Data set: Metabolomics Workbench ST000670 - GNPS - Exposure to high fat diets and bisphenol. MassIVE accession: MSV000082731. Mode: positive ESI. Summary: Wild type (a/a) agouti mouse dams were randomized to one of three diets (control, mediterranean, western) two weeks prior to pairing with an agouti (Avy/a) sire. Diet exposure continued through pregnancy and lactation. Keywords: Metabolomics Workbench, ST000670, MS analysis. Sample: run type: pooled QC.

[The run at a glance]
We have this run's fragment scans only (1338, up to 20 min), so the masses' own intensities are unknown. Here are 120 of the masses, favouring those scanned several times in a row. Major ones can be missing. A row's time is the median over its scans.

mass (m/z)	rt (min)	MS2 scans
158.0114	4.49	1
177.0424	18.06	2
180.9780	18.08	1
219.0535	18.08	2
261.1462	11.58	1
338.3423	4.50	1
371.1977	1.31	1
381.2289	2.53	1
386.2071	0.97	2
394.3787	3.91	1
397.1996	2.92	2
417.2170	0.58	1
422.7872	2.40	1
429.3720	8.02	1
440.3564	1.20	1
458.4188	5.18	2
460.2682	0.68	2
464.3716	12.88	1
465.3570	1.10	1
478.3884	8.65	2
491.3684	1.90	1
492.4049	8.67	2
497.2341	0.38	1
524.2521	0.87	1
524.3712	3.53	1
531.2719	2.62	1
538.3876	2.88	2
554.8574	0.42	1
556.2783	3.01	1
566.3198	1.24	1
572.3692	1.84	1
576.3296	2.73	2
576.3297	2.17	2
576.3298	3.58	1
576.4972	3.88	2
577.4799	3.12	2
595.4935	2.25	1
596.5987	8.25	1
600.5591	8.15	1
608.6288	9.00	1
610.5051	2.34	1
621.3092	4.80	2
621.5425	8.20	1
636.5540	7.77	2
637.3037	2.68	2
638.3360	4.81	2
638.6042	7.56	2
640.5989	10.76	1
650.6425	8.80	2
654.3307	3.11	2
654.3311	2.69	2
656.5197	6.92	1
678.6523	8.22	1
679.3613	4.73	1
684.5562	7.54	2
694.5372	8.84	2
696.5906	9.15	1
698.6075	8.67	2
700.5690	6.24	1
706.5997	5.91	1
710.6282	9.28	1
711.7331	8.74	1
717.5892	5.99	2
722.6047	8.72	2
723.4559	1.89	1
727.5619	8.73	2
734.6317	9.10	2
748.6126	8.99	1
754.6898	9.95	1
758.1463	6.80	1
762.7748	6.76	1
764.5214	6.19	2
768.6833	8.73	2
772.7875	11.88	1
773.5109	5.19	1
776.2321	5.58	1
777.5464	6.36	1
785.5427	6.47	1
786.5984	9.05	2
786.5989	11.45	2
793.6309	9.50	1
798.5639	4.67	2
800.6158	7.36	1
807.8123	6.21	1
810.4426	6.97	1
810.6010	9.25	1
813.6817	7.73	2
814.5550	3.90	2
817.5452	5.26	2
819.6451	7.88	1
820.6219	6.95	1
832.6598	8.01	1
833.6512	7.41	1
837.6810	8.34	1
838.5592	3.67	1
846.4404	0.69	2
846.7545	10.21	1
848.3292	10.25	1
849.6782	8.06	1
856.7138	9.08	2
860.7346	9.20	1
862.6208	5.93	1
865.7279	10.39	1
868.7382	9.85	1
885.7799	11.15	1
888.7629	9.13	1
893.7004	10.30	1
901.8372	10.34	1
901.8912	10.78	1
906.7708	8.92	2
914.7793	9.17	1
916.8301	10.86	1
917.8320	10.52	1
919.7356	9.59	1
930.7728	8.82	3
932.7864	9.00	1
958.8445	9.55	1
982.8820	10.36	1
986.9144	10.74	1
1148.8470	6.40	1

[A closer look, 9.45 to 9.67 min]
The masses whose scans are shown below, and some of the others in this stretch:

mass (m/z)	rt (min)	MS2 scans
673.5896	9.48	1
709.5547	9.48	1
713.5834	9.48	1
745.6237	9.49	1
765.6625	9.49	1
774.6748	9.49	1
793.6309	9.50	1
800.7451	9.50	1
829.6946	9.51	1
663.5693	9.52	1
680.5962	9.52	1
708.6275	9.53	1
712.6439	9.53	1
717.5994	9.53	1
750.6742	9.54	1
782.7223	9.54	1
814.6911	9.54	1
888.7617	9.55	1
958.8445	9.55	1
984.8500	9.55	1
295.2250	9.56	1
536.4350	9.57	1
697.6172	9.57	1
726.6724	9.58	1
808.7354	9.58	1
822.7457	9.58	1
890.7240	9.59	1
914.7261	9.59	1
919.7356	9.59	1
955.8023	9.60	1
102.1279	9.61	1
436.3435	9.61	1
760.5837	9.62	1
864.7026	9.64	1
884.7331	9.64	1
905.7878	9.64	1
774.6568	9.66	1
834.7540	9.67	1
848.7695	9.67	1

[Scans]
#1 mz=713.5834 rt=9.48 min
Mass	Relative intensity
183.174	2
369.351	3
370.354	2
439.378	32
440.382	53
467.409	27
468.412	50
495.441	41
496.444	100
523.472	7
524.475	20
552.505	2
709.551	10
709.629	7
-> Tentative composition C47H78NaO3+. Another ion of the same compound would help confirm this. Some main peaks are unassigned, so the spectrum may be mixed.

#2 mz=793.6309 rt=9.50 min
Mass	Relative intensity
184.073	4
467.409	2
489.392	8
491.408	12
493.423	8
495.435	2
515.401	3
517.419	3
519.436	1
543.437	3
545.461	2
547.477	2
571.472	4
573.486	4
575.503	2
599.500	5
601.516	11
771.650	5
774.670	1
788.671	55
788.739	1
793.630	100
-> Tentative composition C49H86NaO6+.

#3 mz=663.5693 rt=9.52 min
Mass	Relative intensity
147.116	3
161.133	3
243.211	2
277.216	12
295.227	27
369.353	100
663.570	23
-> Likely formula C45H74O3 ([M+H]+, ion C45H75O3+). Likely class: Steroids and steroid derivatives.
Peak formulas, by exact mass: 663.570: C45H75O3+ (precursor); 369.353: C27H45+; 295.227: C18H31O3+; 277.216: C18H29O2+
Chance of each structure for C45H74O3 [M+H]+: 0.14 CCCCCc1oc(CCCCCCC(=O)OC2CCC3(C)C(=CCC4C3CCC3(C)C(C(C)CCCC(C)C)CCC43)C2)c(C)c1C; 0.86 something else

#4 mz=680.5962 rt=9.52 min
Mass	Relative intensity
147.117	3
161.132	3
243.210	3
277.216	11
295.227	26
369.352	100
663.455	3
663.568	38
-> Comes out with scan 3, and together they fit one molecule, C45H74O3, as [M+H]+ there and [M+NH4]+ here. The ion is then C45H78NO3+.
Peak formulas, by exact mass: 663.568: C45H75O3+ (loss of NH3); 369.352: C27H45+; 295.227: C18H31O3+; 277.216: C18H29O2+
Chance of each structure for C45H74O3 [M+NH4]+: 0.14 CCCCCc1oc(CCCCCCC(=O)OC2CCC3(C)C(=CCC4C3CCC3(C)C(C(C)CCCC(C)C)CCC43)C2)c(C)c1C; 0.10 CCCc1oc(CCCCCCCCC(=O)OC2CCC3(C)C(=CCC4C3CCC3(C)C(C(C)CCCC(C)C)CCC43)C2)c(C)c1C; 0.76 something else

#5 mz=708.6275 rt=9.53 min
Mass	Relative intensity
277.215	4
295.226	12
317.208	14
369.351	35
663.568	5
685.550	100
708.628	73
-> Likely formula C47H78O3 ([M+NH4]+, ion C47H82NO3+).

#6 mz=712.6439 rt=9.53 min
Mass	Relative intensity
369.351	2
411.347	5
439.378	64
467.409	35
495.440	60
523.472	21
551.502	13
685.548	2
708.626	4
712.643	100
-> [M+NH4]+ of TG 40:0, C43H82O6 (rule-based lipid annotation). Only the total of carbons and double bonds is known.
Peak formulas, by exact mass: 712.643: C43H86NO6+ (precursor); 551.502: C35H67O4+ (loss of C8H19NO2); 523.472: C33H63O4+ (loss of C10H23NO2); 495.440: C31H59O4+; 467.409: C29H55O4+; 439.378: C27H51O4+; 411.347: C25H47O4+

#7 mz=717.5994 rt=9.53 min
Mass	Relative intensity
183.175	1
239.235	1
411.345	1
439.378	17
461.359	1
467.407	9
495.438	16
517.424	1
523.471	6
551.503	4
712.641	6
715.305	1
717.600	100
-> Appears at about the same time as scan 6, and together they fit one molecule, C43H82O6, as [M+NH4]+ there and [M+Na]+ here. So this ion is probably C43H82NaO6+.
Peak formulas, by exact mass: 717.600: C43H82NaO6+ (precursor); 517.424: C31H58NaO4+; 461.359: C27H50NaO4+; 183.175: C12H23O+

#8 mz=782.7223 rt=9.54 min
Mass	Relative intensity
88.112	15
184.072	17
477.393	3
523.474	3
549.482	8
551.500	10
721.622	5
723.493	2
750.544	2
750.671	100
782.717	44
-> Tentative composition C48H96NO6+.

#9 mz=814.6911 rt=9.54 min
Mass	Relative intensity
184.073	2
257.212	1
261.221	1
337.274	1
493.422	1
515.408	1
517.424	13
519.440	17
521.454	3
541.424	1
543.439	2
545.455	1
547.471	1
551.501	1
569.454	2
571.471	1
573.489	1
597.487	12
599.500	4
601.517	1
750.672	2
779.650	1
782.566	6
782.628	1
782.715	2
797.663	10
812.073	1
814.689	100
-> [M+NH4]+ of TG 48:5, C51H88O6 (rule-based lipid annotation).
Peak formulas, by exact mass: 814.689: C51H92NO6+ (precursor); 797.663: C51H89O6+ (loss of NH3); 599.500: C39H67O4+; 597.487: C39H65O4+; 573.489: C37H65O4+; 571.471: C37H63O4+; 569.454: C37H61O4+; 551.501: C35H67O4+; 547.471: C35H63O4+; 545.455: C35H61O4+; 543.439: C35H59O4+; 521.454: C33H61O4+; 519.440: C33H59O4+; 517.424: C33H57O4+; 515.408: C33H55O4+; 337.274: C21H37O3+; 261.221: C18H29O+

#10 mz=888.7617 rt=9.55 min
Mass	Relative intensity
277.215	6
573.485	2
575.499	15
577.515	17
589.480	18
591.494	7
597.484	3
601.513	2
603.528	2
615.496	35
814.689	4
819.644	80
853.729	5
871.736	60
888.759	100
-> Composition C55H102NO7+; not identified further. Likely class: Glycerolipids.
Peak formulas, by exact mass: 888.759: C55H102NO7+ (precursor); 871.736: C55H99O7+ (loss of NH3); 853.729: C55H97O6+ (loss of H2O + NH3); 814.689: C51H92NO6+ (loss of C4H10O); 615.496: C39H67O5+; 589.480: C37H65O5+; 277.215: C18H29O2+

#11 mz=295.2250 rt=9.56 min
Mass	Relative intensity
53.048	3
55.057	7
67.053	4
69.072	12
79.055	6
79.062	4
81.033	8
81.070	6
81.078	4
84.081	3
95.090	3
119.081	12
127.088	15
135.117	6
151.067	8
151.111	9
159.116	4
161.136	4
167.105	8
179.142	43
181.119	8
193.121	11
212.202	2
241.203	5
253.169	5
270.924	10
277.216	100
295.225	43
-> Tentative composition C18H31O3+.

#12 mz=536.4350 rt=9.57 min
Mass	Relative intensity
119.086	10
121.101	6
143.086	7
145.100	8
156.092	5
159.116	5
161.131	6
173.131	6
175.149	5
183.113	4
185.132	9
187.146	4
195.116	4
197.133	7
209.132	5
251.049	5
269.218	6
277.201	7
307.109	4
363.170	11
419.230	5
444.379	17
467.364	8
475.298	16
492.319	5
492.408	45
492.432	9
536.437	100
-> Small ions: 143.086 C11H11+, 121.101 C9H13+, 119.086 C9H11+.

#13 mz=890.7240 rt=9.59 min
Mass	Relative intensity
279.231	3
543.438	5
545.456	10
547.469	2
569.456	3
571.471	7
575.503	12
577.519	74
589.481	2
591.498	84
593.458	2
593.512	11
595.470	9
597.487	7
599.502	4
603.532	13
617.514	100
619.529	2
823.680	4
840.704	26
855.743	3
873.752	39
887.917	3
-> Composition C57H96NO6+; not identified further. Likely class: Glycerolipids.
Peak formulas, by exact mass: 840.704: C53H94NO6+ (loss of C4H2); 823.680: C53H91O6+ (loss of C4H5N); 617.514: C39H69O5+; 603.532: C39H71O4+; 597.487: C39H65O4+; 595.470: C39H63O4+; 593.512: C37H69O5+; 591.498: C37H67O5+; 577.519: C37H69O4+; 575.503: C37H67O4+; 571.471: C37H63O4+; 545.456: C35H61O4+; 543.438: C35H59O4+

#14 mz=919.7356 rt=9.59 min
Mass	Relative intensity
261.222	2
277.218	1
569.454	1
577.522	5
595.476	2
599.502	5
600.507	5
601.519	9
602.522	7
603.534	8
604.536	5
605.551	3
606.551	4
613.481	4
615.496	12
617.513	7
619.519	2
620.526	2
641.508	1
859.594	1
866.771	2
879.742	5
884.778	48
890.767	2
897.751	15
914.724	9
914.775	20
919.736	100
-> Tentative composition C57H100NaO7+. Another ion of the same compound would help confirm this.

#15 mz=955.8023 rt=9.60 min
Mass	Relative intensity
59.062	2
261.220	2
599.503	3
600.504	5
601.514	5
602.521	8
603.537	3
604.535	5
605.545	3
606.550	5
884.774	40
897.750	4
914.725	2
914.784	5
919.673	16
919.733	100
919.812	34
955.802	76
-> Tentative composition C59H107N2O7+. Another ion of the same compound would help confirm this.

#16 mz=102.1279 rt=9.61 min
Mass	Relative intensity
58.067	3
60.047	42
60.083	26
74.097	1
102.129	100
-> Tentative composition C6H16N+.

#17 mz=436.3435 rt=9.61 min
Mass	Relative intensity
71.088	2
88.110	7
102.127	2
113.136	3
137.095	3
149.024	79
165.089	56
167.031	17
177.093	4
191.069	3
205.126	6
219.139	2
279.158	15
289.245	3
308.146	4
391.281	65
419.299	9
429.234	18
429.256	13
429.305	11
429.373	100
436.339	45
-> Composition C26H46NO4+; not identified further. This scan alone may not settle the call.

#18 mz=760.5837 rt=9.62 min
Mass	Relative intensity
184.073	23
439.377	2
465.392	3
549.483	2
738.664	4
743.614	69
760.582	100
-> Tentative composition C42H83NO8P+.

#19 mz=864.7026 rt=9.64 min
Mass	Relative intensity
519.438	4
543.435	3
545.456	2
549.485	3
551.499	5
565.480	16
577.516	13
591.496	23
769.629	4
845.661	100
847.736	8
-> Tentative composition C55H94NO6+.

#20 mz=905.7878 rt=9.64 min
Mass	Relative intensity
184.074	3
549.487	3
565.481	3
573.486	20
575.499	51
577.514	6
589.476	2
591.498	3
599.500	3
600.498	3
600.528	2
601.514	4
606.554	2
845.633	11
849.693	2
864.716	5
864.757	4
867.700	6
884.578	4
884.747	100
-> Composition C55H105N2O7+; not identified further. Another ion of the same compound would help confirm this.

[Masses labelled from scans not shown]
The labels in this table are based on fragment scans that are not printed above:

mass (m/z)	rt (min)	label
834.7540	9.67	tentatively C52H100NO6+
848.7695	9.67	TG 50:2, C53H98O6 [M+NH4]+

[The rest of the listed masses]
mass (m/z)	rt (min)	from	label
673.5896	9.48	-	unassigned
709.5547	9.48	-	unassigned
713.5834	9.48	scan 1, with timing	probably [M+Na]+ of the molecule that gives 708.6275 (C47H78O3)
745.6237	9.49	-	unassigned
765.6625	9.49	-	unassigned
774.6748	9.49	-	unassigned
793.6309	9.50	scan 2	tentatively C49H86NaO6+
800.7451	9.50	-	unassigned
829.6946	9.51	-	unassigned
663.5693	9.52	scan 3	probably C45H74O3 [M+H]+
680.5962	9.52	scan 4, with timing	probably [M+NH4]+ of the molecule that gives 663.5693 (C45H74O3)
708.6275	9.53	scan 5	probably C47H78O3 [M+NH4]+
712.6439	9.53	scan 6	TG 40:0, C43H82O6 [M+NH4]+
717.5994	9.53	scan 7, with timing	probably [M+Na]+ of the molecule that gives 712.6439 (TG 40:0)
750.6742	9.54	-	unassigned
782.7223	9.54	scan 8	tentatively C48H96NO6+
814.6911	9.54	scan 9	TG 48:5, C51H88O6 [M+NH4]+
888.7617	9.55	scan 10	C55H102NO7+
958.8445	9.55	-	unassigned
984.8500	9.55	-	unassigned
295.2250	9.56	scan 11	tentatively C18H31O3+
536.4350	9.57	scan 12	unassigned
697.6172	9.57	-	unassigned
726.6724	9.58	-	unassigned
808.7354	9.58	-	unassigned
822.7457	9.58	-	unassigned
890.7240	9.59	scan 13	C57H96NO6+
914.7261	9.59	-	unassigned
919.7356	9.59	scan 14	tentatively C57H100NaO7+
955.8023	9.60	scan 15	tentatively C59H107N2O7+
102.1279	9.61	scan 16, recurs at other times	tentatively C6H16N+ (perhaps background, or a peak's tail)
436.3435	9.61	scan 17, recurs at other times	probably C26H46NO4+ (perhaps background, or a peak's tail)
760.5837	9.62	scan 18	tentatively C42H83NO8P+
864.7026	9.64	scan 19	tentatively C55H94NO6+
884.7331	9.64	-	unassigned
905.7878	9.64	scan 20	probably C55H105N2O7+
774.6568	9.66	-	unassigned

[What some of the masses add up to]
- At 9.52 min, 2 masses probably come from one molecule, C45H74O3: 663.5693 [M+H]+ and 680.5962 [M+NH4]+.
- At 9.53 min, 2 masses probably come from one molecule, C47H78O3: 708.6275 [M+NH4]+ and 713.5834 [M+Na]+.
- At 9.53 min, 2 masses probably come from one molecule, TG 40:0 (C43H82O6): 712.6439 [M+NH4]+ and 717.5994 [M+Na]+.